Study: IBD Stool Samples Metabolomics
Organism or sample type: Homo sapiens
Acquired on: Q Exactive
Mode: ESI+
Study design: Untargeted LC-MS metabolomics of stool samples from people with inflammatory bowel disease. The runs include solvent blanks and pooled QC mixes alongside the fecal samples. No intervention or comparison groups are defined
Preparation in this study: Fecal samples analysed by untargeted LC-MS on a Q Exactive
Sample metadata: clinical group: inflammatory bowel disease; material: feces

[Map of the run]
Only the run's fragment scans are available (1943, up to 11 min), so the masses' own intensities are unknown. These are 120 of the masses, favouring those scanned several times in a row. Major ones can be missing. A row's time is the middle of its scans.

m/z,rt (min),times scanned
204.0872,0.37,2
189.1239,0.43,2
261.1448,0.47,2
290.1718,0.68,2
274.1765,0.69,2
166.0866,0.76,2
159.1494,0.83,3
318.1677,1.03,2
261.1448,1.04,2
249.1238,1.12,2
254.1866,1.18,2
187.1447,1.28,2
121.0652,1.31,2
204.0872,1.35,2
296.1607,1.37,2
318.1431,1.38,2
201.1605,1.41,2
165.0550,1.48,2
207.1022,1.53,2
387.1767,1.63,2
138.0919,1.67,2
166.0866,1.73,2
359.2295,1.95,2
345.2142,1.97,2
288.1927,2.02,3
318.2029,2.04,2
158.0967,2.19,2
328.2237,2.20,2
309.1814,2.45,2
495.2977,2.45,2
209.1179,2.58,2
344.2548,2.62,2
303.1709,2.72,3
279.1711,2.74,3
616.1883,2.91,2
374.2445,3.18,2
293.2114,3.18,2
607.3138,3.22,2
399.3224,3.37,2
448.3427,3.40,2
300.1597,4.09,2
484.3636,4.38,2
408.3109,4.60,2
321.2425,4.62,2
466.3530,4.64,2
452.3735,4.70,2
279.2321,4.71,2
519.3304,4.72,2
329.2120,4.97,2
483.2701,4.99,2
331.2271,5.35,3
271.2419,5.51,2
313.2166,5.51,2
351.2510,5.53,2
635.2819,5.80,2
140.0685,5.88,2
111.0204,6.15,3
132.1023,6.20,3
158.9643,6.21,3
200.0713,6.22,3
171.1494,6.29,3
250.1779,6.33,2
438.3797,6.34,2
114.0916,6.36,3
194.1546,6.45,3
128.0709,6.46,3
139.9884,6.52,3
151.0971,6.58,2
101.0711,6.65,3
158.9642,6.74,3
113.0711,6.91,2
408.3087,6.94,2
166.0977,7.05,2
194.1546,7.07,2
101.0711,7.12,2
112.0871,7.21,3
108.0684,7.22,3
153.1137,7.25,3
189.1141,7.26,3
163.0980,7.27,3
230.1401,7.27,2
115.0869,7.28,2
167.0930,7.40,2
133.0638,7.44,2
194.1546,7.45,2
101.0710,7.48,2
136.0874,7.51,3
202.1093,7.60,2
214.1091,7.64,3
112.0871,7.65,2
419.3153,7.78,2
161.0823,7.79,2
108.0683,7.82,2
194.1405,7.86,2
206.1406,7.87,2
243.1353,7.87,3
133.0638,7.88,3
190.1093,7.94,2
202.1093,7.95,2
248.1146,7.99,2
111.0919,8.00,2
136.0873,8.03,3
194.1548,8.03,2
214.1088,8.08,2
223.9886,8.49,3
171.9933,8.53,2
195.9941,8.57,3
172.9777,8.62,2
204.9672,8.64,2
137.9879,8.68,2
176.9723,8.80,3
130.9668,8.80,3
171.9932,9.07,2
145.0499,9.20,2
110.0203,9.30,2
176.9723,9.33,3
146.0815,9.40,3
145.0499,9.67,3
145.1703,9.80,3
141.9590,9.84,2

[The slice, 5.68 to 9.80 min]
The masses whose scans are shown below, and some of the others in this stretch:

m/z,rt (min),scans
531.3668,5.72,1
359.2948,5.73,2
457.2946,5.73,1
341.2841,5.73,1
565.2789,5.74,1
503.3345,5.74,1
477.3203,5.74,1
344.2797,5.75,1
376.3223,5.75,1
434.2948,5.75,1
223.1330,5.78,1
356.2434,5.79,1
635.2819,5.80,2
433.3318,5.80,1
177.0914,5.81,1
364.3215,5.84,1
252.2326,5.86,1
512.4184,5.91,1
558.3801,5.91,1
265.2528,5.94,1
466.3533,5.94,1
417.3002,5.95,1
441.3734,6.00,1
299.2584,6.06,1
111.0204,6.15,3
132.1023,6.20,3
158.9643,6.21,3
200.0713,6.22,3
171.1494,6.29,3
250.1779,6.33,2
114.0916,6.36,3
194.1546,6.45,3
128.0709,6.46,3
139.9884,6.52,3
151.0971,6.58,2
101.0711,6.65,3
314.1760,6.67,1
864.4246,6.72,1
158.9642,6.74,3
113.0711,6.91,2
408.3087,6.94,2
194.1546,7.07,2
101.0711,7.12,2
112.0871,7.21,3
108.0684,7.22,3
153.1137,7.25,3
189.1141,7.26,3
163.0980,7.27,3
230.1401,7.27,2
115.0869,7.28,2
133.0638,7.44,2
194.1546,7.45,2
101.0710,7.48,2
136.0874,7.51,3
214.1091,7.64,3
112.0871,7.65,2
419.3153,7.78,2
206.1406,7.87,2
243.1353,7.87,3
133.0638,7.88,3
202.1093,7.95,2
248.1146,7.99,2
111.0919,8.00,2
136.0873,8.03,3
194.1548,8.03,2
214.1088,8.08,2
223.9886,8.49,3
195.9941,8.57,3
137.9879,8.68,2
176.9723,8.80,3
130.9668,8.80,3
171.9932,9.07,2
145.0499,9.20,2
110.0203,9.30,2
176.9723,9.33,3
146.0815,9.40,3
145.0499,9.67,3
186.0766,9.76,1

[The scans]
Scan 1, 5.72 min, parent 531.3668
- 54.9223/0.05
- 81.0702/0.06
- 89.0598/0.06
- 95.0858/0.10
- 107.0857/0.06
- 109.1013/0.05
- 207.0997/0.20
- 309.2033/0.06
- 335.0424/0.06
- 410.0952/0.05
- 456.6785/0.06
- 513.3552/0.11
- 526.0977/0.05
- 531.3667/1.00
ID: Tentative composition C30H52NaO6+. Estimated probability 0.79.
Structure candidates for C30H52O6 [M+Na]+, most likely first: 2alpha,3beta,12alpha,21,24(R),25-Hexahydroxylanost-8-ene, CC(C)(O)C(O)CCC(CO)C1CCC2(C)C3=C(CC(O)C12C)C1(C)CC(O)C(O)C(C)(C)C1CC3 0.31 | other 0.69
Peaks: 531.3667 = C30H52NaO6+ precursor | 513.3552 = C30H50NaO5+ loss of H2O | 309.2033 = C16H30NaO4+ | 207.0997 = C10H16NaO3+ | 109.1013 = C8H13+ | 107.0857 = C8H11+ | 95.0858 = C7H11+ | 81.0702 = C6H9+

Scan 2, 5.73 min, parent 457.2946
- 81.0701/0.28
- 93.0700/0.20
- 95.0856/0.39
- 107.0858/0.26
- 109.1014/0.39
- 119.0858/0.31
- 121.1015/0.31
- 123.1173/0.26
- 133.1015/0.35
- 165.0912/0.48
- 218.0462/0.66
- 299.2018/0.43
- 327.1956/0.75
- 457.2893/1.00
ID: By mass alone: 133.1015 C10H13+, 123.1173 C9H15+, 121.1015 C9H13+, 119.0858 C9H11+, 109.1014 C8H13+, 107.0858 C8H11+, 95.0856 C7H11+, 93.0700 C7H9+, 81.0701 C6H9+.

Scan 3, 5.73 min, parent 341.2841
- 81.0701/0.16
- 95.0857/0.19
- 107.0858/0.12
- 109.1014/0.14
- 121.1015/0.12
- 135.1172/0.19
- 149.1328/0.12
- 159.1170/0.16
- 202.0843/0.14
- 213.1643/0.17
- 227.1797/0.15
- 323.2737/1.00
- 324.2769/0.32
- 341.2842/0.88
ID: Composition C24H37O+; not identified further. Estimated probability 1.00. Likely class: Steroids and steroid derivatives.
Peaks: 341.2842 = C24H37O+ precursor | 323.2737 = C24H35+ loss of H2O | 227.1797 = C17H23+ | 213.1643 = C16H21+ | 159.1170 = C12H15+ | 149.1328 = C11H17+ | 135.1172 = C10H15+ | 121.1015 = C9H13+ | 109.1014 = C8H13+ | 107.0858 = C8H11+ | 95.0857 = C7H11+ | 81.0701 = C6H9+

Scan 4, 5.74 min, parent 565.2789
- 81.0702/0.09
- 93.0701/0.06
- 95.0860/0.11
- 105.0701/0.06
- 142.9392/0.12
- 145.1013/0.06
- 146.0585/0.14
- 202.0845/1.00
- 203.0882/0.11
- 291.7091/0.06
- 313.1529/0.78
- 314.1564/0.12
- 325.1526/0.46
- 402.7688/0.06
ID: By mass alone: 145.1013 C11H13+, 105.0701 C8H9+, 95.0860 C7H11+, 93.0701 C7H9+, 81.0702 C6H9+.

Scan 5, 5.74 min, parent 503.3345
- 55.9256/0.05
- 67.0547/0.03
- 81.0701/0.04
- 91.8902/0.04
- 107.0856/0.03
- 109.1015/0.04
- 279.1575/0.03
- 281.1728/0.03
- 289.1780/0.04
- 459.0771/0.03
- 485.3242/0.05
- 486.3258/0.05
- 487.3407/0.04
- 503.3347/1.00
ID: Tentative composition C28H48NaO6+. Estimated probability 0.65.
Peaks: 503.3347 = C28H48NaO6+ precursor | 485.3242 = C28H46NaO5+ loss of H2O | 289.1780 = C16H26NaO3+ | 281.1728 = C14H26NaO4+ | 279.1575 = C14H24NaO4+ | 109.1015 = C8H13+ | 107.0856 = C8H11+ | 81.0701 = C6H9+ | 67.0547 = C5H7+

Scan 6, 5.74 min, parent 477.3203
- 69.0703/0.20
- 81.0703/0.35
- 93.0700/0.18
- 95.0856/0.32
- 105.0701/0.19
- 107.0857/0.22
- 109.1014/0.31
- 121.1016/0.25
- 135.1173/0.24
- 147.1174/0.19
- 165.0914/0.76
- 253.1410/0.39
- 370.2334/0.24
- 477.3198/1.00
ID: Tentative formulas, best first: C26H46NaO6+ 0.09. By mass alone: 147.1174 C11H15+, 135.1173 C10H15+, 121.1016 C9H13+, 109.1014 C8H13+, 107.0857 C8H11+, 105.0701 C8H9+, 95.0856 C7H11+, 93.0700 C7H9+, 81.0703 C6H9+, 69.0703 C5H9+.

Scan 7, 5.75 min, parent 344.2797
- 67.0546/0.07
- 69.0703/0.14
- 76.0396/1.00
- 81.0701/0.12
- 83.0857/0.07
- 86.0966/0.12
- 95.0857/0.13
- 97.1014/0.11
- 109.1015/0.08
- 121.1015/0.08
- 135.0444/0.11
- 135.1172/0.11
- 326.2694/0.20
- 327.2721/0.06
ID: Composition C19H38NO4+; not identified further. Estimated probability 1.00.
Peaks: 326.2694 = C19H36NO3+ loss of H2O | 135.1172 = C10H15+ | 135.0444 = C8H7O2+ | 121.1015 = C9H13+ | 109.1015 = C8H13+ | 97.1014 = C7H13+ | 95.0857 = C7H11+ | 86.0966 = C5H12N+ | 83.0857 = C6H11+ | 81.0701 = C6H9+ | 76.0396 = C2H6NO2+ | 69.0703 = C5H9+ | 67.0546 = C5H7+

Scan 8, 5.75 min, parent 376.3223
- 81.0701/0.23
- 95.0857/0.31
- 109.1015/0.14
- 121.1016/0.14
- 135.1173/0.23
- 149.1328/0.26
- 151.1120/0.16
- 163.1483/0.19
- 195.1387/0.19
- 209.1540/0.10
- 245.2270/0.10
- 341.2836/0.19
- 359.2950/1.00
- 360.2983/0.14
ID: Composition C24H42NO2+; not identified further. Estimated probability 1.00. Likely class: Steroids and steroid derivatives.
Peaks: 359.2950 = C24H39O2+ loss of NH3 | 341.2836 = C24H37O+ loss of H2O + NH3 | 245.2270 = C18H29+ | 209.1540 = C13H21O2+ | 195.1387 = C12H19O2+ | 163.1483 = C12H19+ | 151.1120 = C10H15O+ | 149.1328 = C11H17+ | 135.1173 = C10H15+ | 121.1016 = C9H13+ | 109.1015 = C8H13+ | 95.0857 = C7H11+ | 81.0701 = C6H9+

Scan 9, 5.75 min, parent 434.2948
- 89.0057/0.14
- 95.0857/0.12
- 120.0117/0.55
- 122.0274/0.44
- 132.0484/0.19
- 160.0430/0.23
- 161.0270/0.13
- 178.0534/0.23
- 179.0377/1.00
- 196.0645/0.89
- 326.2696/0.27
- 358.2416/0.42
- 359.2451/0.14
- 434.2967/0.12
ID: Ion C22H44NO5S+, likely [M+H]+ of C22H43NO5S; structure open. Estimated probability 0.98. Likely class: Carboxylic acids and derivatives.
Structure candidates for C22H43NO5S [M+H]+, most likely first: CCCCCCCCCCCCCCCC(=O)NC(CSCC(O)CO)C(=O)O 0.50 | CCCCCCCCCCCCCCCC(=O)NC(CSC(CO)CO)C(=O)O 0.09 | other 0.41
Peaks: 434.2967 = C22H44NO5S+ precursor | 358.2416 = C19H36NO3S+ loss of C3H8O2 | 326.2696 = C19H36NO3+ | 196.0645 = C6H14NO4S+ | 179.0377 = C6H11O4S+ | 178.0534 = C6H12NO3S+ | 161.0270 = C6H9O3S+ | 160.0430 = C6H10NO2S+ | 132.0484 = C5H10NOS+ | 122.0274 = C3H8NO2S+ | 120.0117 = C3H6NO2S+ | 95.0857 = C7H11+ | 89.0057 = C3H5OS+

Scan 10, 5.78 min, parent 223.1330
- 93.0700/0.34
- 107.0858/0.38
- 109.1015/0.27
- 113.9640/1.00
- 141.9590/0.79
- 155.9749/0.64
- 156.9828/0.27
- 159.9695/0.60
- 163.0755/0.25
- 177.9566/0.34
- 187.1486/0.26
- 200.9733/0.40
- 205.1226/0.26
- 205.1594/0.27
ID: Tentative composition C13H19O3+. Another ion of the same compound would help confirm this. Much of the strong signal is not assigned to this ion.

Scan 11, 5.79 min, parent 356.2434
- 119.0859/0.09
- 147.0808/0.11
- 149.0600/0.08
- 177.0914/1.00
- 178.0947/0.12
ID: C19H30O5, seen as [M+NH4]+; assigned to Piperonyl butoxide, CCCCOCCOCCOCc1cc2c(cc1CCC)OCO2. Estimated probability 0.92. Likely class: Benzodioxoles.
Structure candidates for C19H30O5 [M+NH4]+, most likely first: Piperonyl butoxide, CCCCOCCOCCOCc1cc2c(cc1CCC)OCO2 0.92 | other 0.08
Peaks: 177.0914 = C11H13O2+ from *Cc1cc2c(cc1CCC)OCO2 | 149.0600 = C9H9O2+ | 147.0808 = C10H11O+ | 119.0859 = C9H11+

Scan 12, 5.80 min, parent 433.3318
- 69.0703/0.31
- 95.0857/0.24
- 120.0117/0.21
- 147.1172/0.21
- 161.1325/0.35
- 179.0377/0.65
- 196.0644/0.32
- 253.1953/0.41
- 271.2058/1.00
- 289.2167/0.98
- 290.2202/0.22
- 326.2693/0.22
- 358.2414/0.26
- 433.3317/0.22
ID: Composition C27H45O4+; not identified further. Estimated probability 0.99. Likely class: Prenol lipids.
Structure candidates for C27H44O4 [M+H]+, most likely first: Gitogenin, CC1CCC2(OC1)OC1CC3C4CCC5CC(O)C(O)CC5(C)C4CCC3(C)C1C2C 0.26 | CC1CCC2(OC1)OC1CC3C4CCC5C(O)C(O)CCC5(C)C4CCC3(C)C1C2C 0.04 | CC1CCC2(OC1)OC1CC3C4CCC5CCCCC5(C)C4C(O)C(O)C3(C)C1C2C 0.04 | 5beta-spirostan-1beta,3alpha-diol, CC1CCC2(OC1)OC1CC3C4CCC5CC(O)CC(O)C5(C)C4CCC3(C)C1C2C 0.04 | other 0.62
Peaks: 433.3317 = C27H45O4+ precursor | 289.2167 = C19H29O2+ | 271.2058 = C19H27O+ | 161.1325 = C12H17+ | 147.1172 = C11H15+ | 95.0857 = C7H11+ | 69.0703 = C5H9+

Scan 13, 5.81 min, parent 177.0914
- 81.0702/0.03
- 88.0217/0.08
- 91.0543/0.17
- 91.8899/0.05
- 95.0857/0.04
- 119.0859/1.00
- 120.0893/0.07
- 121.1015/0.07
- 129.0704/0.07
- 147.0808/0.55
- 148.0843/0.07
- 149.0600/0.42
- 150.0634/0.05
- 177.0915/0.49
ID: Composition C11H13O2+; not identified further. Possibly formed in the source. Estimated probability 1.00.
Peaks: 177.0915 = C11H13O2+ precursor | 149.0600 = C9H9O2+ loss of C2H4 | 147.0808 = C10H11O+ loss of CH2O | 129.0704 = C10H9+ loss of CH4O2 | 121.1015 = C9H13+ loss of C2O2 | 119.0859 = C9H11+ loss of C2H2O2 | 95.0857 = C7H11+ loss of C4H2O2 | 91.0543 = C7H7+ loss of C4H6O2

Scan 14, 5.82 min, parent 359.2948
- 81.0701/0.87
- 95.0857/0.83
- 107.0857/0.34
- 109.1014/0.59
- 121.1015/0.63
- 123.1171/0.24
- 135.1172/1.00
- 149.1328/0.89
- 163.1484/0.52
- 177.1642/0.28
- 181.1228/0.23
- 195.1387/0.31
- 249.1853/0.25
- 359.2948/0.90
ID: Lithocholic acid, C24H40O3, [M+H-H2O]+, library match (level 2). SMILES CC(CCC(=O)O)C1CCC2C3CCC4CC(O)CCC4(C)C3CCC12C.
Peaks: 359.2948 = C24H39O2+ precursor | 249.1853 = C16H25O2+ | 195.1387 = C12H19O2+ | 181.1228 = C11H17O2+ | 177.1642 = C13H21+ | 163.1484 = C12H19+ | 149.1328 = C11H17+ | 135.1172 = C10H15+ | 123.1171 = C9H15+ | 121.1015 = C9H13+ | 109.1014 = C8H13+ | 107.0857 = C8H11+ | 95.0857 = C7H11+ | 81.0701 = C6H9+

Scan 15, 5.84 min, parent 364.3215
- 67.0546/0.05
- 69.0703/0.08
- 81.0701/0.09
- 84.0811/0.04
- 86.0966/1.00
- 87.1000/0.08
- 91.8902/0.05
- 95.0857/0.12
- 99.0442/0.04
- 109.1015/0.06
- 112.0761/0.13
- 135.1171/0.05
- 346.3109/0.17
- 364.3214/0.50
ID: A weak lead: FA 18:2;O amide of piperidine, C23H41NO2, [M+H]+. Estimated probability 0.58.
Peaks: 364.3214 = C23H42NO2+ precursor | 346.3109 = C23H40NO+ loss of H2O | 135.1171 = C10H15+ | 112.0761 = C6H10NO+ | 109.1015 = C8H13+ | 95.0857 = C7H11+ | 86.0966 = C5H12N+ | 81.0701 = C6H9+ | 69.0703 = C5H9+ | 67.0546 = C5H7+

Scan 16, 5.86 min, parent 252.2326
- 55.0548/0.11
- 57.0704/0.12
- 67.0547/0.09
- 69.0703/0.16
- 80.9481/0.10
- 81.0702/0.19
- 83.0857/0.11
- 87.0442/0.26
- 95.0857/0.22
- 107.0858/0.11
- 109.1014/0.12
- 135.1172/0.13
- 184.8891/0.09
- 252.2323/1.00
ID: Tentative composition C16H30NO+. Estimated probability 0.74.
Peaks: 252.2323 = C16H30NO+ precursor | 135.1172 = C10H15+ | 109.1014 = C8H13+ | 107.0858 = C8H11+ | 95.0857 = C7H11+ | 83.0857 = C6H11+ | 81.0702 = C6H9+ | 69.0703 = C5H9+ | 67.0547 = C5H7+ | 57.0704 = C4H9+ | 55.0548 = C4H7+

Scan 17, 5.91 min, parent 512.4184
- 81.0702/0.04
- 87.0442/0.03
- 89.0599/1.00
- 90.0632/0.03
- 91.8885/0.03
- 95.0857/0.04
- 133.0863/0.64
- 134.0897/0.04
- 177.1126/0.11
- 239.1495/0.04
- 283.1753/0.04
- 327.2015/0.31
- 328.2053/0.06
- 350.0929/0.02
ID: Ion C26H58NO8+, likely [M+NH4]+ of C26H54O8; structure open. Estimated probability 0.94.
Peaks: 327.2015 = C14H31O8+ | 239.1495 = C10H23O6+ | 177.1126 = C8H17O4+ | 133.0863 = C6H13O3+ | 89.0599 = C4H9O2+

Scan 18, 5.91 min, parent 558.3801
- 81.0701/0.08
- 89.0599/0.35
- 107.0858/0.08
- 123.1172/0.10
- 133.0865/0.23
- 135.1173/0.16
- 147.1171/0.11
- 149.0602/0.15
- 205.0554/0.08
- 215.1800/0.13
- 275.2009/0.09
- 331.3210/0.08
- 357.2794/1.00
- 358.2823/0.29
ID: By mass alone: 147.1171 C11H15+, 135.1173 C10H15+, 133.0865 C6H13O3+, 123.1172 C9H15+, 107.0858 C8H11+, 89.0599 C4H9O2+, 81.0701 C6H9+. Commonly read as 133.0865 (polyethylene glycol unit), 89.0599 (polyethylene glycol unit), though other structures fit.

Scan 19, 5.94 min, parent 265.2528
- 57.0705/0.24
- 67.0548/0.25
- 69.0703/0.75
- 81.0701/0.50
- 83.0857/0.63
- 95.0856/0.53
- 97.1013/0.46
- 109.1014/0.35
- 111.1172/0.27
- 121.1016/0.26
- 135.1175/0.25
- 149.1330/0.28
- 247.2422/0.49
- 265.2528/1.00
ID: Composition C18H33O+; not identified further. Estimated probability 1.00.
Peaks: 265.2528 = C18H33O+ precursor | 247.2422 = C18H31+ loss of H2O | 149.1330 = C11H17+ | 135.1175 = C10H15+ | 121.1016 = C9H13+ | 111.1172 = C8H15+ | 109.1014 = C8H13+ | 97.1013 = C7H13+ | 95.0856 = C7H11+ | 83.0857 = C6H11+ | 81.0701 = C6H9+ | 69.0703 = C5H9+ | 67.0548 = C5H7+ | 57.0705 = C4H9+

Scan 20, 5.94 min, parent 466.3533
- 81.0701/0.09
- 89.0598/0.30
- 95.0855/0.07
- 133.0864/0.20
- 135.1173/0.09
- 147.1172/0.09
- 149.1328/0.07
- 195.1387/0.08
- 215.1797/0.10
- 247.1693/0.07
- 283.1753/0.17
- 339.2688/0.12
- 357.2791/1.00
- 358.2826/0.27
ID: Ion C27H48NO5+, likely [M+NH4]+ of C27H44O5; structure open. Estimated probability 0.96. Likely class: Steroids and steroid derivatives.
Peaks: 357.2791 = C24H37O2+ | 339.2688 = C24H35O+ | 247.1693 = C16H23O2+ | 215.1797 = C16H23+ | 195.1387 = C12H19O2+ | 149.1328 = C11H17+ | 147.1172 = C11H15+ | 135.1173 = C10H15+ | 95.0855 = C7H11+ | 81.0701 = C6H9+

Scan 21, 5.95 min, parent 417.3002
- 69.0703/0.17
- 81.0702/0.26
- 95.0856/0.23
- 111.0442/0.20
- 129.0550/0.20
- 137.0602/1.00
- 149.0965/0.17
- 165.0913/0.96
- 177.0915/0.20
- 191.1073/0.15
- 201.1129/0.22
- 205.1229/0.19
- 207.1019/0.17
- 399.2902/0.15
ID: Tentative composition C26H41O4+. Estimated probability 0.76.
Peaks: 399.2902 = C26H39O3+ loss of H2O | 207.1019 = C12H15O3+ | 205.1229 = C13H17O2+ | 201.1129 = C10H17O4+ | 191.1073 = C12H15O2+ | 177.0915 = C11H13O2+ | 165.0913 = C10H13O2+ | 149.0965 = C10H13O+ | 137.0602 = C8H9O2+ | 129.0550 = C6H9O3+ | 111.0442 = C6H7O2+ | 95.0856 = C7H11+ | 81.0702 = C6H9+ | 69.0703 = C5H9+

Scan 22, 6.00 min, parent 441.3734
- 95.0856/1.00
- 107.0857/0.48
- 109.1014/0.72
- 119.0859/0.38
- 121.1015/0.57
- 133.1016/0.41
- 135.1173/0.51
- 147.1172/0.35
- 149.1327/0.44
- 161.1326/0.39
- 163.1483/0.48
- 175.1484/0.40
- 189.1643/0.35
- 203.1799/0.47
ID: Composition C30H49O2+; not identified further. Estimated probability 1.00.
Peaks: 203.1799 = C15H23+ | 189.1643 = C14H21+ | 175.1484 = C13H19+ | 163.1483 = C12H19+ | 161.1326 = C12H17+ | 149.1327 = C11H17+ | 147.1172 = C11H15+ | 135.1173 = C10H15+ | 133.1016 = C10H13+ | 121.1015 = C9H13+ | 119.0859 = C9H11+ | 109.1014 = C8H13+ | 107.0857 = C8H11+ | 95.0856 = C7H11+

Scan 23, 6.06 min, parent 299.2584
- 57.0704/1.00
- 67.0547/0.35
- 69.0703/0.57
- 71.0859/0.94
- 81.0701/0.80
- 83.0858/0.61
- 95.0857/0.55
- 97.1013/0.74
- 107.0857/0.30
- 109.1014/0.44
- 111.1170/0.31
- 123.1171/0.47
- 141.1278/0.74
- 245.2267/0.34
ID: Composition C18H35O3+; not identified further. Estimated probability 1.00.
Peaks: 245.2267 = C18H29+ loss of 3 H2O | 141.1278 = C9H17O+ | 123.1171 = C9H15+ | 111.1170 = C8H15+ | 109.1014 = C8H13+ | 107.0857 = C8H11+ | 97.1013 = C7H13+ | 95.0857 = C7H11+ | 83.0858 = C6H11+ | 81.0701 = C6H9+ | 71.0859 = C5H11+ | 69.0703 = C5H9+ | 67.0547 = C5H7+ | 57.0704 = C4H9+

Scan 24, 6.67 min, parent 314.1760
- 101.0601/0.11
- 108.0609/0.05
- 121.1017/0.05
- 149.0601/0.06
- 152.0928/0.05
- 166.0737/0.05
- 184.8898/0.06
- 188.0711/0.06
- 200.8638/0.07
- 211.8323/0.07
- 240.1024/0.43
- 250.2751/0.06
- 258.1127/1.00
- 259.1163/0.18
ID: Tentative composition C19H24NO3+. Estimated probability 0.68.
Peaks: 258.1127 = C15H16NO3+ loss of C4H8 | 240.1024 = C15H14NO2+ loss of C4H10O | 188.0711 = C11H10NO2+ | 149.0601 = C9H9O2+ | 121.1017 = C9H13+ | 101.0601 = C5H9O2+

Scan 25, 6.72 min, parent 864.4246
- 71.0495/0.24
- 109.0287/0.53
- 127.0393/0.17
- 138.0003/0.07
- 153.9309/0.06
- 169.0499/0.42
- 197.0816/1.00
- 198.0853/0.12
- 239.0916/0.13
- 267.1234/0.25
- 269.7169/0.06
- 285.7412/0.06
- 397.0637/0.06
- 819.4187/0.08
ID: Tentative composition C40H66NO19+. Estimated probability 0.70.
Structure candidates for C40H62O19 [M+NH4]+, most likely first: Sucrose acetate isobutyrate, CC(=O)OCC1OC(OC2(COC(C)=O)OC(COC(=O)C(C)C)C(OC(=O)C(C)C)C2OC(=O)C(C)C)C(OC(=O)C(C)C)C(OC(=O)C(C)C)C1OC(=O)C(C)C 0.48 | CC(=O)OCC1OC(OC2(COC(=O)C(C)C)OC(COC(C)=O)C(OC(=O)C(C)C)C2OC(=O)C(C)C)C(OC(=O)C(C)C)C(OC(=O)C(C)C)C1OC(=O)C(C)C 0.04 | other 0.48
Peaks: 397.0637 = C13H17O14+ | 267.1234 = C14H19O5+ | 239.0916 = C12H15O5+ | 197.0816 = C10H13O4+ | 169.0499 = C8H9O4+ | 127.0393 = C6H7O3+ | 109.0287 = C6H5O2+ | 71.0495 = C4H7O+

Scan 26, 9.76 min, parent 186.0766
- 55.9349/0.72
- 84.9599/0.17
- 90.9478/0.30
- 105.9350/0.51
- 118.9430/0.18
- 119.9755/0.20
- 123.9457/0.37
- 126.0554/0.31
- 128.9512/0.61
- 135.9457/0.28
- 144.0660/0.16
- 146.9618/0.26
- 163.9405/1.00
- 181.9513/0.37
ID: Reads as inorganic or metal-containing ion. Estimated probability 0.80.

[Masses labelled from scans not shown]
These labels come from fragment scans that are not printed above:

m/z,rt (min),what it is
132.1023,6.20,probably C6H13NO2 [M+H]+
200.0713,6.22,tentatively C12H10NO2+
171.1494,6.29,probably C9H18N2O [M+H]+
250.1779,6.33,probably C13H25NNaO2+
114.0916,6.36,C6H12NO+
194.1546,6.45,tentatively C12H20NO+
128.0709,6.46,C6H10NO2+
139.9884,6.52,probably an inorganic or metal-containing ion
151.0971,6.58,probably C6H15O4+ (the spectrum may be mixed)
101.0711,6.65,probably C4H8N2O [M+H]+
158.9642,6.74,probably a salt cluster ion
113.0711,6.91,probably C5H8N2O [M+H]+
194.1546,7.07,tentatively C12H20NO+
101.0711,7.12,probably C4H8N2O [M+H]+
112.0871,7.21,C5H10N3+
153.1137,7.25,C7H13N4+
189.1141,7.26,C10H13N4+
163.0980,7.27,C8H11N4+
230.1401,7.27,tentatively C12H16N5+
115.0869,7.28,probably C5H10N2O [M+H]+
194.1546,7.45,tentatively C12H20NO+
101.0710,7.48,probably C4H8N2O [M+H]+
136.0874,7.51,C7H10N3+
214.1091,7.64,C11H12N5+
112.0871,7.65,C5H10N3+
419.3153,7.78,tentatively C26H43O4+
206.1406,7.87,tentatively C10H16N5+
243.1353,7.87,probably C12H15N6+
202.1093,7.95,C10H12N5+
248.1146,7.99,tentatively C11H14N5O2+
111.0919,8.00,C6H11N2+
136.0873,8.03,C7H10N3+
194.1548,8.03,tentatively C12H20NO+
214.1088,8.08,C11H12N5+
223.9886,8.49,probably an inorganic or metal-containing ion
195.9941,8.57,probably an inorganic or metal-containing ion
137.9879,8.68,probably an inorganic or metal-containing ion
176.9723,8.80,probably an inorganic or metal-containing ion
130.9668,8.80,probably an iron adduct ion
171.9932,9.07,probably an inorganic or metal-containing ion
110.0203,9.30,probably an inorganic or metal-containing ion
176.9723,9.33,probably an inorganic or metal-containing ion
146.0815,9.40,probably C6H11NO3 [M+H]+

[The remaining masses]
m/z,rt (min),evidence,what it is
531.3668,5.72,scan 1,tentatively C30H52NaO6+
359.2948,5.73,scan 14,"putatively Lithocholic acid, C24H40O3 [M+H-H2O]+"
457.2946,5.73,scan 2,no label
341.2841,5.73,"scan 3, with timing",probably [M+H-2H2O]+ of the molecule that gives 359.2948 (putatively Lithocholic acid)
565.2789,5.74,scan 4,no label
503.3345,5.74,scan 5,tentatively C28H48NaO6+
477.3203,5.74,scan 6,no label
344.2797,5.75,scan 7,C19H38NO4+
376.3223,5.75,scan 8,C24H42NO2+
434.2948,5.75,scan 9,probably C22H43NO5S [M+H]+
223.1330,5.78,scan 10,tentatively C13H19O3+ (the spectrum may be mixed)
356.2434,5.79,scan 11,"Piperonyl butoxide, C19H30O5 [M+NH4]+"
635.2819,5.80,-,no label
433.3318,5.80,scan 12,C27H45O4+
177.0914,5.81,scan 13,C11H13O2+
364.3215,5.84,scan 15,"tentatively FA 18:2;O amide of piperidine, C23H41NO2 [M+H]+"
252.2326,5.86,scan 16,tentatively C16H30NO+
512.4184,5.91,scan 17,probably C26H54O8 [M+NH4]+
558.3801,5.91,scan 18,no label
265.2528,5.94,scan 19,C18H33O+
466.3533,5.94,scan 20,probably C27H44O5 [M+NH4]+
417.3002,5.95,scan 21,tentatively C26H41O4+
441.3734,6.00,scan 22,C30H49O2+
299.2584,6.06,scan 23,C18H35O3+
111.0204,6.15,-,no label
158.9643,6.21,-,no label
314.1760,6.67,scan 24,tentatively C19H24NO3+
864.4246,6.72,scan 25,tentatively C40H66NO19+
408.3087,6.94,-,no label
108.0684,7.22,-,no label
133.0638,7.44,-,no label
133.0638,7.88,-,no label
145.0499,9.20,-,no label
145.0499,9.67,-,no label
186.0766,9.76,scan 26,probably an inorganic or metal-containing ion

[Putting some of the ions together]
- At 5.73 min, 2 masses probably come from one molecule, putatively Lithocholic acid (C24H40O3): 359.2948 [M+H-H2O]+ and 341.2841 [M+H-2H2O]+.